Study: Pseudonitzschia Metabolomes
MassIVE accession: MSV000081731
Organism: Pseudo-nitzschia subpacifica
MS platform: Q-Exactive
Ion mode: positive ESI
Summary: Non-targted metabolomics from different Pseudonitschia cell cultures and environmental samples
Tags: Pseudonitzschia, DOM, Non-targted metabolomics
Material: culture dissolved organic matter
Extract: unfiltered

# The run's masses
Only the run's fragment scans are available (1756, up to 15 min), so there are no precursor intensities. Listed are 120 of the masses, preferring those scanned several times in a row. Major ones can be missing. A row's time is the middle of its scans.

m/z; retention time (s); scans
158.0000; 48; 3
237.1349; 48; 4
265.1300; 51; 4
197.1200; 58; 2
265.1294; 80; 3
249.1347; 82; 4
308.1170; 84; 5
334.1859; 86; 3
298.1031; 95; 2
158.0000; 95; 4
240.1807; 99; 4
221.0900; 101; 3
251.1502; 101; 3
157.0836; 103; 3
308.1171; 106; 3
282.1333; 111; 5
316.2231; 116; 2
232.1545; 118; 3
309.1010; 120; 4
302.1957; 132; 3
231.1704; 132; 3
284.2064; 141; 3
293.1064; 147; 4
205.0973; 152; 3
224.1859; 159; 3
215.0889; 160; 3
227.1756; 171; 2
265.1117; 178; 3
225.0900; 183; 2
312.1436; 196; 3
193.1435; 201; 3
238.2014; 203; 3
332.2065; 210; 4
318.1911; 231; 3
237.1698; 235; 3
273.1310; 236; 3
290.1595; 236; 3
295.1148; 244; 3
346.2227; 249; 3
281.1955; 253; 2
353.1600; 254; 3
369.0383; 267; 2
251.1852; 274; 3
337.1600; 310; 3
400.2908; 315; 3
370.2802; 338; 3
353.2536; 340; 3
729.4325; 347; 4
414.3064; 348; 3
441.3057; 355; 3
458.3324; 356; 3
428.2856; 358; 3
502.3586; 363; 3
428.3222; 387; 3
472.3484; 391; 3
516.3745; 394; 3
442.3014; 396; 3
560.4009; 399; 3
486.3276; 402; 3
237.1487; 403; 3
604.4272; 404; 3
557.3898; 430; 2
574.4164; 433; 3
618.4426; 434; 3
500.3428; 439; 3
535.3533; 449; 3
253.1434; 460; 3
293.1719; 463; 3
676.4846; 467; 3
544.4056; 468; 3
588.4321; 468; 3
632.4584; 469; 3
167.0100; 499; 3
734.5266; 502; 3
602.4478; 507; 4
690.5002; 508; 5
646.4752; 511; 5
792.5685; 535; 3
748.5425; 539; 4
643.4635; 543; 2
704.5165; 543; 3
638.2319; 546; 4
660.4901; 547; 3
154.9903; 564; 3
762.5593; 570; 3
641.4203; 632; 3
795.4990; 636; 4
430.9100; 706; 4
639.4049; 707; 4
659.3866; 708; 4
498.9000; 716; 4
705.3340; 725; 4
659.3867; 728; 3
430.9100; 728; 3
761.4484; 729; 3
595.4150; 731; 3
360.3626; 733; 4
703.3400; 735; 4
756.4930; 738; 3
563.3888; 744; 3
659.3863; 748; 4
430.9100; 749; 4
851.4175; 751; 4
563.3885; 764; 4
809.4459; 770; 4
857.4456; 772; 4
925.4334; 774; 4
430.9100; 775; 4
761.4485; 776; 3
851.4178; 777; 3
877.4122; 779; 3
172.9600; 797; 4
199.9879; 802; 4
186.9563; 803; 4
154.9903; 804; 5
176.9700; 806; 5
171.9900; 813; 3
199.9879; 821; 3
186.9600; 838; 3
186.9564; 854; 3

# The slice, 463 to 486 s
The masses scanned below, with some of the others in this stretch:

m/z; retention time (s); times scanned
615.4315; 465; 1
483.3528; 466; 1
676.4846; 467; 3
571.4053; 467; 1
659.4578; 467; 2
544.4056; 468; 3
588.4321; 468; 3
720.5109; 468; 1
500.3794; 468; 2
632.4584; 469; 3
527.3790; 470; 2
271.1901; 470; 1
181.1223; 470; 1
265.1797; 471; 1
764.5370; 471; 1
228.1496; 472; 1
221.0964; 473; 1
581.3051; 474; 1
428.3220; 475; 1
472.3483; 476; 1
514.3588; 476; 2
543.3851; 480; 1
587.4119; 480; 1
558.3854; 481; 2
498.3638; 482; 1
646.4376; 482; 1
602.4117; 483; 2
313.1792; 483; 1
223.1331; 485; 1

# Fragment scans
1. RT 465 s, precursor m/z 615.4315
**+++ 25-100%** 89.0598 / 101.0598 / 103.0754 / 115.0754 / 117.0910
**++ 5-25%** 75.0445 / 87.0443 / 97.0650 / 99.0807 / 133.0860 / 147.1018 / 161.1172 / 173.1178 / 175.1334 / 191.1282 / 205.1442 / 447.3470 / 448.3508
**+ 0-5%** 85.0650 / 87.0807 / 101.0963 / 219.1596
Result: C30H63O12+; most likely C30H62O12 as [M+H]+. No structure assigned. (p = 0.84).
Annotated peaks:
- 75.0445: C3H7O2+
- 87.0443: C4H7O2+
- 89.0598: C4H9O2+
- 97.0650: C6H9O+
- 99.0807: C6H11O+
- 101.0598: C5H9O2+
- 103.0754: C5H11O2+
- 115.0754: C6H11O2+
- 117.0910: C6H13O2+
- 133.0860: C6H13O3+
- 147.1018: C7H15O3+
- 161.1172: C8H17O3+
- 173.1178: C9H17O3+
- 175.1334: C9H19O3+
- 191.1282: C9H19O4+
- 205.1442: C10H21O4+

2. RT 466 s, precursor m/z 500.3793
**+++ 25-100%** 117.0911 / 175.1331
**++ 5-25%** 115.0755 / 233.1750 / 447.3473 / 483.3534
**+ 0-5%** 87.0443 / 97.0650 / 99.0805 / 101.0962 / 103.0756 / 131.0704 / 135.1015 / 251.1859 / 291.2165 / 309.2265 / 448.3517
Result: [M+NH4]+ of C24H50O9, probably PPG (8), CC(O)COC(C)COC(C)COC(C)COC(C)COC(C)COC(C)COC(C)CO. (p = 0.77).
Possible structures for C24H50O9 [M+NH4]+ (probability):
- PPG (8), CC(O)COC(C)COC(C)COC(C)COC(C)COC(C)COC(C)COC(C)CO 77%
- OCCCOCCCOCCCOCCCOCCCOCCCOCCCOCCCO 5%
- CC(O)COC(C)COC(C)COC(C)COCC(C)OCC(C)OCC(C)OCC(C)O 4%
- none of these 14%
Annotated peaks:
- 115.0755: C6H11O2+
- 117.0911: C6H13O2+
- 175.1331: C9H19O3+
- 233.1750: C12H25O4+
- 483.3534: C24H51O9+ (NH3 lost)

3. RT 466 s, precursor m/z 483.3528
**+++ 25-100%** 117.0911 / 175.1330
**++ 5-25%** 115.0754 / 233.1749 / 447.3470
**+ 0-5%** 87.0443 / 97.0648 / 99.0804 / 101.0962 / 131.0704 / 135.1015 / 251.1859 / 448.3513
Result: Elutes with scan 2, and together they fit one molecule, C24H50O9, as [M+NH4]+ there and [M+H]+ here. [M+H]+ of C24H50O9; best candidate, uncertain: PPG (8), CC(O)COC(C)COC(C)COC(C)COC(C)COC(C)COC(C)COC(C)CO. (p = 0.62).
Possible structures for C24H50O9 [M+H]+ (probability):
- PPG (8), CC(O)COC(C)COC(C)COC(C)COC(C)COC(C)COC(C)COC(C)CO 62%
- CC(O)COC(C)COC(C)COC(C)COCC(C)OCC(C)OCC(C)OCC(C)O 6%
- OCCCOCCCOCCCOCCCOCCCOCCCOCCCOCCCO 6%
- none of these 26%
Annotated peaks:
- 115.0754: C6H11O2+
- 117.0911: C6H13O2+
- 175.1330: C9H19O3+
- 233.1749: C12H25O4+

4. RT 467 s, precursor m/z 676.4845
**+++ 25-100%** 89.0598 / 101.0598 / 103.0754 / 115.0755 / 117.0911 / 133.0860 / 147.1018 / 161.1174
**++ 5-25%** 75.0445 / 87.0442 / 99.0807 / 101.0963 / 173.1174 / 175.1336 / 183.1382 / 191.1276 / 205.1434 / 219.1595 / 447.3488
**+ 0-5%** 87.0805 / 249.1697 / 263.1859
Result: C32H70NO13+; most likely C32H66O13 as [M+NH4]+. No structure assigned. (p = 0.82).
Annotated peaks:
- 75.0445: C3H7O2+
- 87.0442: C4H7O2+
- 87.0805: C5H11O+
- 89.0598: C4H9O2+
- 99.0807: C6H11O+
- 101.0598: C5H9O2+
- 101.0963: C6H13O+
- 103.0754: C5H11O2+
- 115.0755: C6H11O2+
- 117.0911: C6H13O2+
- 133.0860: C6H13O3+
- 147.1018: C7H15O3+
- 161.1174: C8H17O3+
- 173.1174: C9H17O3+
- 175.1336: C9H19O3+
- 183.1382: C11H19O2+
- 191.1276: C9H19O4+
- 205.1434: C10H21O4+
- 219.1595: C11H23O4+
- 249.1697: C12H25O5+
- 263.1859: C13H27O5+

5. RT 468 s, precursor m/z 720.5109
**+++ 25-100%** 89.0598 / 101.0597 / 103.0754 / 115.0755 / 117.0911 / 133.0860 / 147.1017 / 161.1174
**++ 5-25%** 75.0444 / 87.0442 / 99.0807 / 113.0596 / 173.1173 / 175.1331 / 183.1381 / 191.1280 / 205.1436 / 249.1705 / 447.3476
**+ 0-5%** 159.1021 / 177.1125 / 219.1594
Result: Ion formula probably C34H74NO14+. (p = 0.65).
Annotated peaks:
- 75.0444: C3H7O2+
- 87.0442: C4H7O2+
- 89.0598: C4H9O2+
- 99.0807: C6H11O+
- 101.0597: C5H9O2+
- 103.0754: C5H11O2+
- 113.0596: C6H9O2+
- 115.0755: C6H11O2+
- 117.0911: C6H13O2+
- 133.0860: C6H13O3+
- 147.1017: C7H15O3+
- 161.1174: C8H17O3+
- 173.1173: C9H17O3+
- 175.1331: C9H19O3+
- 183.1381: C11H19O2+
- 191.1280: C9H19O4+
- 205.1436: C10H21O4+
- 249.1705: C12H25O5+

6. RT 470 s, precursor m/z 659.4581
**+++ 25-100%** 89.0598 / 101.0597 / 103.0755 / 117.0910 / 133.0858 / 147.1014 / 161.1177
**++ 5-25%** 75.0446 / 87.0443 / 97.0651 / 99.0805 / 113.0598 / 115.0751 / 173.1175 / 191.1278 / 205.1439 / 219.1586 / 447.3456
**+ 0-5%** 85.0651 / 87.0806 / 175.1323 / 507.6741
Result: Appears at about the same time as scan 4, and the two masses fit one molecule, C32H66O13, as [M+NH4]+ there and [M+H]+ here. The ion is then C32H67O13+.
Annotated peaks:
- 75.0446: C3H7O2+
- 85.0651: C5H9O+
- 87.0443: C4H7O2+
- 87.0806: C5H11O+
- 89.0598: C4H9O2+
- 97.0651: C6H9O+
- 99.0805: C6H11O+
- 101.0597: C5H9O2+
- 103.0755: C5H11O2+
- 113.0598: C6H9O2+
- 115.0751: C6H11O2+
- 117.0910: C6H13O2+
- 133.0858: C6H13O3+
- 147.1014: C7H15O3+
- 161.1177: C8H17O3+
- 173.1175: C9H17O3+
- 191.1278: C9H19O4+
- 205.1439: C10H21O4+
- 219.1586: C11H23O4+

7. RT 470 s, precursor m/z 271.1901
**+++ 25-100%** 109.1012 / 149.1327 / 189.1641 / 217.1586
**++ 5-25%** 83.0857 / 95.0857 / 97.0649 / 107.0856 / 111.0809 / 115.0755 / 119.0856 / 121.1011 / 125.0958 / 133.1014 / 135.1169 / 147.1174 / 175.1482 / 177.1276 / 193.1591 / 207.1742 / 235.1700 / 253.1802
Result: C15H27O4+; most likely C15H26O4 as [M+H]+. No structure assigned. (p = 0.92).
Annotated peaks:
- 83.0857: C6H11+
- 95.0857: C7H11+
- 97.0649: C6H9O+
- 107.0856: C8H11+
- 109.1012: C8H13+
- 111.0809: C7H11O+
- 115.0755: C6H11O2+
- 119.0856: C9H11+
- 121.1011: C9H13+
- 125.0958: C8H13O+
- 133.1014: C10H13+
- 135.1169: C10H15+
- 147.1174: C11H15+
- 149.1327: C11H17+
- 175.1482: C13H19+
- 177.1276: C12H17O+
- 189.1641: C14H21+
- 193.1591: C13H21O+ (C2H6O3 lost)
- 207.1742: C14H23O+ (CH2O2 + H2O lost)
- 217.1586: C15H21O+ (3 H2O lost)
- 235.1700: C15H23O2+ (2 H2O lost)
- 253.1802: C15H25O3+ (H2O lost)

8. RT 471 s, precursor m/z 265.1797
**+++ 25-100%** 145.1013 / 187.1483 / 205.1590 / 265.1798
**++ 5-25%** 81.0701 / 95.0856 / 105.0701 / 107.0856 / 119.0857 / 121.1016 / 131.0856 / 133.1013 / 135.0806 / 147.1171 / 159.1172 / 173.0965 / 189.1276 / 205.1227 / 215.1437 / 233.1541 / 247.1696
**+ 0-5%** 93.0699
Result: Composition C16H25O3+; not identified further. (p = 1.00).
Annotated peaks:
- 81.0701: C6H9+
- 93.0699: C7H9+
- 95.0856: C7H11+
- 105.0701: C8H9+
- 107.0856: C8H11+
- 119.0857: C9H11+
- 121.1016: C9H13+
- 131.0856: C10H11+
- 133.1013: C10H13+
- 135.0806: C9H11O+
- 145.1013: C11H13+
- 147.1171: C11H15+
- 159.1172: C12H15+
- 187.1483: C14H19+ (C2H6O3 lost)
- 189.1276: C13H17O+ (C3H8O2 lost)
- 205.1227: C13H17O2+ (C3H8O lost)
- 205.1590: C14H21O+ (C2H4O2 lost)
- 215.1437: C15H19O+
- 233.1541: C15H21O2+ (CH4O lost)
- 247.1696: C16H23O2+ (H2O lost)
- 265.1798: C16H25O3+ (precursor)

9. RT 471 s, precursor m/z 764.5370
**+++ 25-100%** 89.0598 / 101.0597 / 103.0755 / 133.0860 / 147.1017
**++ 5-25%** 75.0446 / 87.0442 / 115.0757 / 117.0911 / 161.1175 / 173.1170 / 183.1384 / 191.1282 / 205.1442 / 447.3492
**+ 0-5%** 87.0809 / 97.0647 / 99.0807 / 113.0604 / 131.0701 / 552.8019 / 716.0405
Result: Low-mass fragments fit 173.1170 C9H17O3+, 161.1175 C8H17O3+, 147.1017 C7H15O3+, 133.0860 C6H13O3+, 117.0911 C6H13O2+, 115.0757 C6H11O2+, 103.0755 C5H11O2+, 101.0597 C5H9O2+, 89.0598 C4H9O2+, 87.0442 C4H7O2+, 75.0446 C3H7O2+. Formula: undetermined. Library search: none.

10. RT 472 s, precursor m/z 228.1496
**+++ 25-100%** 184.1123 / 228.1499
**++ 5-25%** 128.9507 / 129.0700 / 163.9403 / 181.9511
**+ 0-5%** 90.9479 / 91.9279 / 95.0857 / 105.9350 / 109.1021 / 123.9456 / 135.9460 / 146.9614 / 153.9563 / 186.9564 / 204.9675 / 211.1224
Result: Ion formula probably C14H18N3+.

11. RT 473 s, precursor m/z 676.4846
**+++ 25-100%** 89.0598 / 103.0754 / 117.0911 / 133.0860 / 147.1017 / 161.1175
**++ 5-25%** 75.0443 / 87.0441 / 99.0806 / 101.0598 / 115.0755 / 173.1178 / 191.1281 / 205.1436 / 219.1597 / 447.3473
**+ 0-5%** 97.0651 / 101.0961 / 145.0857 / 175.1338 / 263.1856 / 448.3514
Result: C32H70NO13+; most likely C32H66O13 as [M+NH4]+. No structure assigned. (p = 0.82).
Annotated peaks:
- 75.0443: C3H7O2+
- 87.0441: C4H7O2+
- 89.0598: C4H9O2+
- 99.0806: C6H11O+
- 101.0598: C5H9O2+
- 101.0961: C6H13O+
- 103.0754: C5H11O2+
- 115.0755: C6H11O2+
- 117.0911: C6H13O2+
- 133.0860: C6H13O3+
- 145.0857: C7H13O3+
- 147.1017: C7H15O3+
- 161.1175: C8H17O3+
- 173.1178: C9H17O3+
- 175.1338: C9H19O3+
- 191.1281: C9H19O4+
- 205.1436: C10H21O4+
- 219.1597: C11H23O4+

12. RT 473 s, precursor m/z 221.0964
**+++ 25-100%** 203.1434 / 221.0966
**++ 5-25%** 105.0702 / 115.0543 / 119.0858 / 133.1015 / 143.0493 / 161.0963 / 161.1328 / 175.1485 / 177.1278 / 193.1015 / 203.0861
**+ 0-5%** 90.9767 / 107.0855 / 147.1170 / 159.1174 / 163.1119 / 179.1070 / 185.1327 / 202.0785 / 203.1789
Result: C16H13O+; most likely C16H12O as [M+H]+. No structure assigned.

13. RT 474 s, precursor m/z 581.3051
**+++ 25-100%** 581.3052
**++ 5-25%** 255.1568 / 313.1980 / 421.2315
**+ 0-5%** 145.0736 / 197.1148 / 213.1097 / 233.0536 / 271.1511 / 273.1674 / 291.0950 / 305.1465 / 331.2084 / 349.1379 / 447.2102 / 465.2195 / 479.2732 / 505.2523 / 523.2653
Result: Ion formula probably C27H46N2NaO10+. (p = 0.54).
Annotated peaks:
- 145.0736: C7H10N2Na+
- 197.1148: C9H18NaO3+
- 233.0536: C9H10N2NaO4+
- 255.1568: C12H24NaO4+
- 273.1674: C12H26NaO5+
- 291.0950: C12H16N2NaO5+
- 305.1465: C14H22N2NaO4+
- 331.2084: C15H32NaO6+
- 349.1379: C15H22N2NaO6+
- 421.2315: C20H34N2NaO6+
- 447.2102: C21H32N2NaO7+
- 465.2195: C21H34N2NaO8+
- 479.2732: C23H40N2NaO7+
- 505.2523: C24H38N2NaO8+ (C3H8O2 lost)
- 581.3052: C27H46N2NaO10+ (precursor)

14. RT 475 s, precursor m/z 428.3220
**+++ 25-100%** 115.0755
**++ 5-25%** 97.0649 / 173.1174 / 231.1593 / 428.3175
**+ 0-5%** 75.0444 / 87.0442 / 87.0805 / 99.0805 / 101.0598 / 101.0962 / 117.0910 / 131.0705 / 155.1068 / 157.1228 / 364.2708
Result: C20H46NO8+; most likely C20H42O8 as [M+NH4]+. No structure assigned. (p = 0.78).
Annotated peaks:
- 97.0649: C6H9O+
- 115.0755: C6H11O2+
- 173.1174: C9H17O3+
- 231.1593: C12H23O4+
- 428.3175: C20H46NO8+ (precursor)

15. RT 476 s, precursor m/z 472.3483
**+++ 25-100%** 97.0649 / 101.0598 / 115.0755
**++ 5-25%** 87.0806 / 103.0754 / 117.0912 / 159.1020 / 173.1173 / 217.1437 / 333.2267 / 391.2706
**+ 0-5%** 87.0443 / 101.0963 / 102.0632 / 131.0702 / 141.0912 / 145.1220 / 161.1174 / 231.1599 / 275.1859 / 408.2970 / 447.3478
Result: C22H50NO9+; most likely C22H46O9 as [M+NH4]+. No structure assigned. (p = 0.90).
Annotated peaks:
- 87.0443: C4H7O2+
- 87.0806: C5H11O+
- 97.0649: C6H9O+
- 101.0598: C5H9O2+
- 103.0754: C5H11O2+
- 115.0755: C6H11O2+
- 117.0912: C6H13O2+
- 145.1220: C8H17O2+
- 159.1020: C8H15O3+
- 173.1173: C9H17O3+
- 217.1437: C11H21O4+
- 231.1599: C12H23O4+
- 391.2706: C20H39O7+

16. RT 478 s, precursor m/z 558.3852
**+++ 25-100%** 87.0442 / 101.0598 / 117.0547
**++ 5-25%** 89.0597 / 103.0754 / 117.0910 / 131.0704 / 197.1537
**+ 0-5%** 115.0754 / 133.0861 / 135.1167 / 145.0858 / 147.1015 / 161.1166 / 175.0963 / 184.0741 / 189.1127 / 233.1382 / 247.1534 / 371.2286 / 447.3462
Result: C26H56NO11+; most likely C26H52O11 as [M+NH4]+. No structure assigned. (p = 0.83).
Possible structures for C26H52O11 [M+NH4]+ (probability):
- CCOC(=O)CCOCCOCCOCCOCCOCCOCCOCCOCCOCC(C)CC 5%
- CCCCCCOCCOCCOCCOCCOCCOCCOCCOCCOCCC(=O)OC 5%
- none of these 90%
Annotated peaks:
- 87.0442: C4H7O2+
- 89.0597: C4H9O2+
- 101.0598: C5H9O2+
- 103.0754: C5H11O2+
- 117.0547: C5H9O3+
- 117.0910: C6H13O2+
- 131.0704: C6H11O3+
- 133.0861: C6H13O3+
- 161.1166: C8H17O3+
- 197.1537: C12H21O2+

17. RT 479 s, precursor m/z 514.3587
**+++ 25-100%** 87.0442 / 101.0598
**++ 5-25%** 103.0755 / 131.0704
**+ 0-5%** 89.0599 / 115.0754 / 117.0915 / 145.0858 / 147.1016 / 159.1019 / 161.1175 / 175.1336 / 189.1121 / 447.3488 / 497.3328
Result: C24H52NO10+; most likely C24H48O10 as [M+NH4]+. No structure assigned. (p = 0.92).
Annotated peaks:
- 87.0442: C4H7O2+
- 101.0598: C5H9O2+
- 103.0755: C5H11O2+
- 131.0704: C6H11O3+

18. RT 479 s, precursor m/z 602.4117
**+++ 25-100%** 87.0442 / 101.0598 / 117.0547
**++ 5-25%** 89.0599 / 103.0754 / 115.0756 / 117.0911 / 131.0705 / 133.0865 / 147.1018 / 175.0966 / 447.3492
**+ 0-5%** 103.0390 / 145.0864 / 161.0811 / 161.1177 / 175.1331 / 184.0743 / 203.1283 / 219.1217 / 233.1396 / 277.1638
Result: C28H60NO12+; most likely C28H56O12 as [M+NH4]+. No structure assigned. (p = 0.96).
Possible structures for C28H56O12 [M+NH4]+ (probability):
- CCCCCCOCCOCCOCCOCCOCCOCCOCCOCCOCCOCCC(=O)OC 31%
- CCOC(=O)CCOCCOCCOCCOCCOCCOCCOCCOCCOCCOCC(C)CC 5%
- none of these 64%
Annotated peaks:
- 87.0442: C4H7O2+
- 89.0599: C4H9O2+
- 101.0598: C5H9O2+
- 103.0754: C5H11O2+
- 115.0756: C6H11O2+
- 117.0547: C5H9O3+
- 117.0911: C6H13O2+
- 131.0705: C6H11O3+
- 133.0865: C6H13O3+
- 147.1018: C7H15O3+
- 175.0966: C8H15O4+

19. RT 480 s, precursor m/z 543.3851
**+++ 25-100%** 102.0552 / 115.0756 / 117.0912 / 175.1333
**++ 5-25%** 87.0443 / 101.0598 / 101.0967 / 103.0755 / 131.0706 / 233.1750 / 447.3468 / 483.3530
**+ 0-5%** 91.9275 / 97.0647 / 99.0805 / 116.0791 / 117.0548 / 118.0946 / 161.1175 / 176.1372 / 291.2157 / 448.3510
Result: Low-mass fragments fit 131.0706 C6H11O3+, 117.0912 C6H13O2+, 115.0756 C6H11O2+, 103.0755 C5H11O2+, 102.0552 C4H8NO2+, 101.0967 C6H13O+, 101.0598 C5H9O2+, 87.0443 C4H7O2+. Formula candidates: C25H55N2O10+ 0.08. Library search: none.

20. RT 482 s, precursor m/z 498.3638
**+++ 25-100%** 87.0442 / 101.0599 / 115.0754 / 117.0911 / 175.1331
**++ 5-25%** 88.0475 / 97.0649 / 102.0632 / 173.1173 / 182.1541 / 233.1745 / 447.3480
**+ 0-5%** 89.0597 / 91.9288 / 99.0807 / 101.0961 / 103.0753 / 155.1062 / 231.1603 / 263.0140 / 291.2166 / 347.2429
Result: C24H52NO9+; most likely C24H48O9 as [M+NH4]+. No structure assigned. (p = 0.74).
Annotated peaks:
- 87.0442: C4H7O2+
- 97.0649: C6H9O+
- 101.0599: C5H9O2+
- 115.0754: C6H11O2+
- 117.0911: C6H13O2+
- 173.1173: C9H17O3+
- 175.1331: C9H19O3+
- 182.1541: C11H20NO+
- 233.1745: C12H25O4+

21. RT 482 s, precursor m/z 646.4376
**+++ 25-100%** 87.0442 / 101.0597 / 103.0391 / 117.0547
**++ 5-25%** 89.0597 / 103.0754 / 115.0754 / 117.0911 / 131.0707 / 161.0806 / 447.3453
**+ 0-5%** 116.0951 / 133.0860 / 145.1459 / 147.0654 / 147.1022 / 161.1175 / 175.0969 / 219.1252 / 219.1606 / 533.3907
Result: C30H64NO13+; most likely C30H60O13 as [M+NH4]+. No structure assigned. (p = 0.97). Likely class: Carboxylic acids and derivatives.
Annotated peaks:
- 87.0442: C4H7O2+
- 89.0597: C4H9O2+
- 101.0597: C5H9O2+
- 103.0391: C4H7O3+
- 103.0754: C5H11O2+
- 115.0754: C6H11O2+
- 117.0547: C5H9O3+
- 117.0911: C6H13O2+
- 131.0707: C6H11O3+
- 161.0806: C7H13O4+

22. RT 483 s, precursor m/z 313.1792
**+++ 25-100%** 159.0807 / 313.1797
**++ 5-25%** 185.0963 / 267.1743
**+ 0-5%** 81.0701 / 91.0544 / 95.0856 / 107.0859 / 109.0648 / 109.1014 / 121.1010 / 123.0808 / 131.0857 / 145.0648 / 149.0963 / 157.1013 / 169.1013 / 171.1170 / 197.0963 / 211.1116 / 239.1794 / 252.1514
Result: Composition C20H25O3+; not identified further. (p = 1.00). Likely class: Prenol lipids.
Annotated peaks:
- 123.0808: C8H11O+
- 145.0648: C10H9O+
- 157.1013: C12H13+
- 159.0807: C11H11O+
- 185.0963: C13H13O+
- 197.0963: C14H13O+
- 211.1116: C15H15O+
- 267.1743: C19H23O+ (CH2O2 lost)
- 313.1797: C20H25O3+ (precursor)

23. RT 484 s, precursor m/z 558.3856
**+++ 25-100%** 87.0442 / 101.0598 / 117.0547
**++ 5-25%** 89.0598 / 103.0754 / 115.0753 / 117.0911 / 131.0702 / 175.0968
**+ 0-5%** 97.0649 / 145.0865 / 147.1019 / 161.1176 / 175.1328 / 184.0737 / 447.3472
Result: C26H56NO11+; most likely C26H52O11 as [M+NH4]+. No structure assigned. (p = 0.84).
Possible structures for C26H52O11 [M+NH4]+ (probability):
- CCOC(=O)CCOCCOCCOCCOCCOCCOCCOCCOCCOCC(C)CC 5%
- CCCCCCOCCOCCOCCOCCOCCOCCOCCOCCOCCC(=O)OC 5%
- none of these 90%
Annotated peaks:
- 87.0442: C4H7O2+
- 89.0598: C4H9O2+
- 101.0598: C5H9O2+
- 103.0754: C5H11O2+
- 115.0753: C6H11O2+
- 117.0547: C5H9O3+
- 117.0911: C6H13O2+
- 131.0702: C6H11O3+
- 175.0968: C8H15O4+

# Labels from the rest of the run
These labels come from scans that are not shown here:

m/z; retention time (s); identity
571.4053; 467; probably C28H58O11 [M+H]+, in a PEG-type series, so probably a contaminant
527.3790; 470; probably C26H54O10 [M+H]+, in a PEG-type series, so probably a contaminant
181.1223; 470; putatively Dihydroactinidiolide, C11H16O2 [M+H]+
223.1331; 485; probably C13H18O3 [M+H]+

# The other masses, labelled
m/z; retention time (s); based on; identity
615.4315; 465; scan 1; probably C30H62O12 [M+H]+, in a PEG-type series, so probably a contaminant
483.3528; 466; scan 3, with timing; probably [M+H]+ of the molecule that gives 500.3794 (likely PPG (8)), usually a lab contaminant
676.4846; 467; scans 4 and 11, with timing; probably [M+NH4]+ of the molecule that gives 659.4578 (C32H66O13), in a PEG-type series, so probably a contaminant
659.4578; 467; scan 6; probably C32H66O13 [M+H]+, in a PEG-type series, so probably a contaminant
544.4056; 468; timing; probably [M+NH4]+ of the molecule that gives 527.3790 (C26H54O10), in a PEG-type series, so probably a contaminant
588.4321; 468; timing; probably [M+NH4]+ of the molecule that gives 571.4053 (C28H58O11), in a PEG-type series, so probably a contaminant
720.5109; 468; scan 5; tentatively C34H74NO14+, in a PEG-type series, so probably a contaminant
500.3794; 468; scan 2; likely PPG (8), C24H50O9 [M+NH4]+, usually a lab contaminant
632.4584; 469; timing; probably [M+NH4]+ of the molecule that gives 615.4315 (C30H62O12), in a PEG-type series, so probably a contaminant
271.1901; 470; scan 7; probably C15H26O4 [M+H]+
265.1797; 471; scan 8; C16H25O3+
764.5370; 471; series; probably an ethoxylated polymer, in a series with steps of C2H4O
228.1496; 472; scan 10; tentatively C14H18N3+
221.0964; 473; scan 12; probably C16H12O [M+H]+
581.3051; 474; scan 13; tentatively C27H46N2NaO10+
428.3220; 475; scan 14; probably C20H42O8 [M+NH4]+
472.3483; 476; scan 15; probably C22H46O9 [M+NH4]+
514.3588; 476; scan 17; probably C24H48O10 [M+NH4]+, in a PEG-type series, so probably a contaminant
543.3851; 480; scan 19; unassigned
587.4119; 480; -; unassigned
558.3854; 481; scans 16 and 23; probably C26H52O11 [M+NH4]+, in a PEG-type series, so probably a contaminant
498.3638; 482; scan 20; probably C24H48O9 [M+NH4]+
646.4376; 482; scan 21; probably C30H60O13 [M+NH4]+, in a PEG-type series, so probably a contaminant
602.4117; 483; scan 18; probably C28H56O12 [M+NH4]+, in a PEG-type series, so probably a contaminant
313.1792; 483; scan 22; C20H25O3+

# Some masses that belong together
- At 465 s, 2 masses probably come from one molecule, C30H62O12, in a PEG-type series, so probably a contaminant: 615.4315 [M+H]+ and 632.4584 [M+NH4]+.
- At 467 s, 2 masses probably come from one molecule, C28H58O11, in a PEG-type series, so probably a contaminant: 571.4053 [M+H]+ and 588.4321 [M+NH4]+.
- At 467 s, 2 masses probably come from one molecule, C32H66O13, in a PEG-type series, so probably a contaminant: 659.4578 [M+H]+ and 676.4846 [M+NH4]+.
- At 468 s, 2 masses probably come from one molecule, likely PPG (8) (C24H50O9), usually a lab contaminant: 500.3794 [M+NH4]+ and 483.3528 [M+H]+.
- At 470 s, 2 masses probably come from one molecule, C26H54O10, in a PEG-type series, so probably a contaminant: 527.3790 [M+H]+ and 544.4056 [M+NH4]+.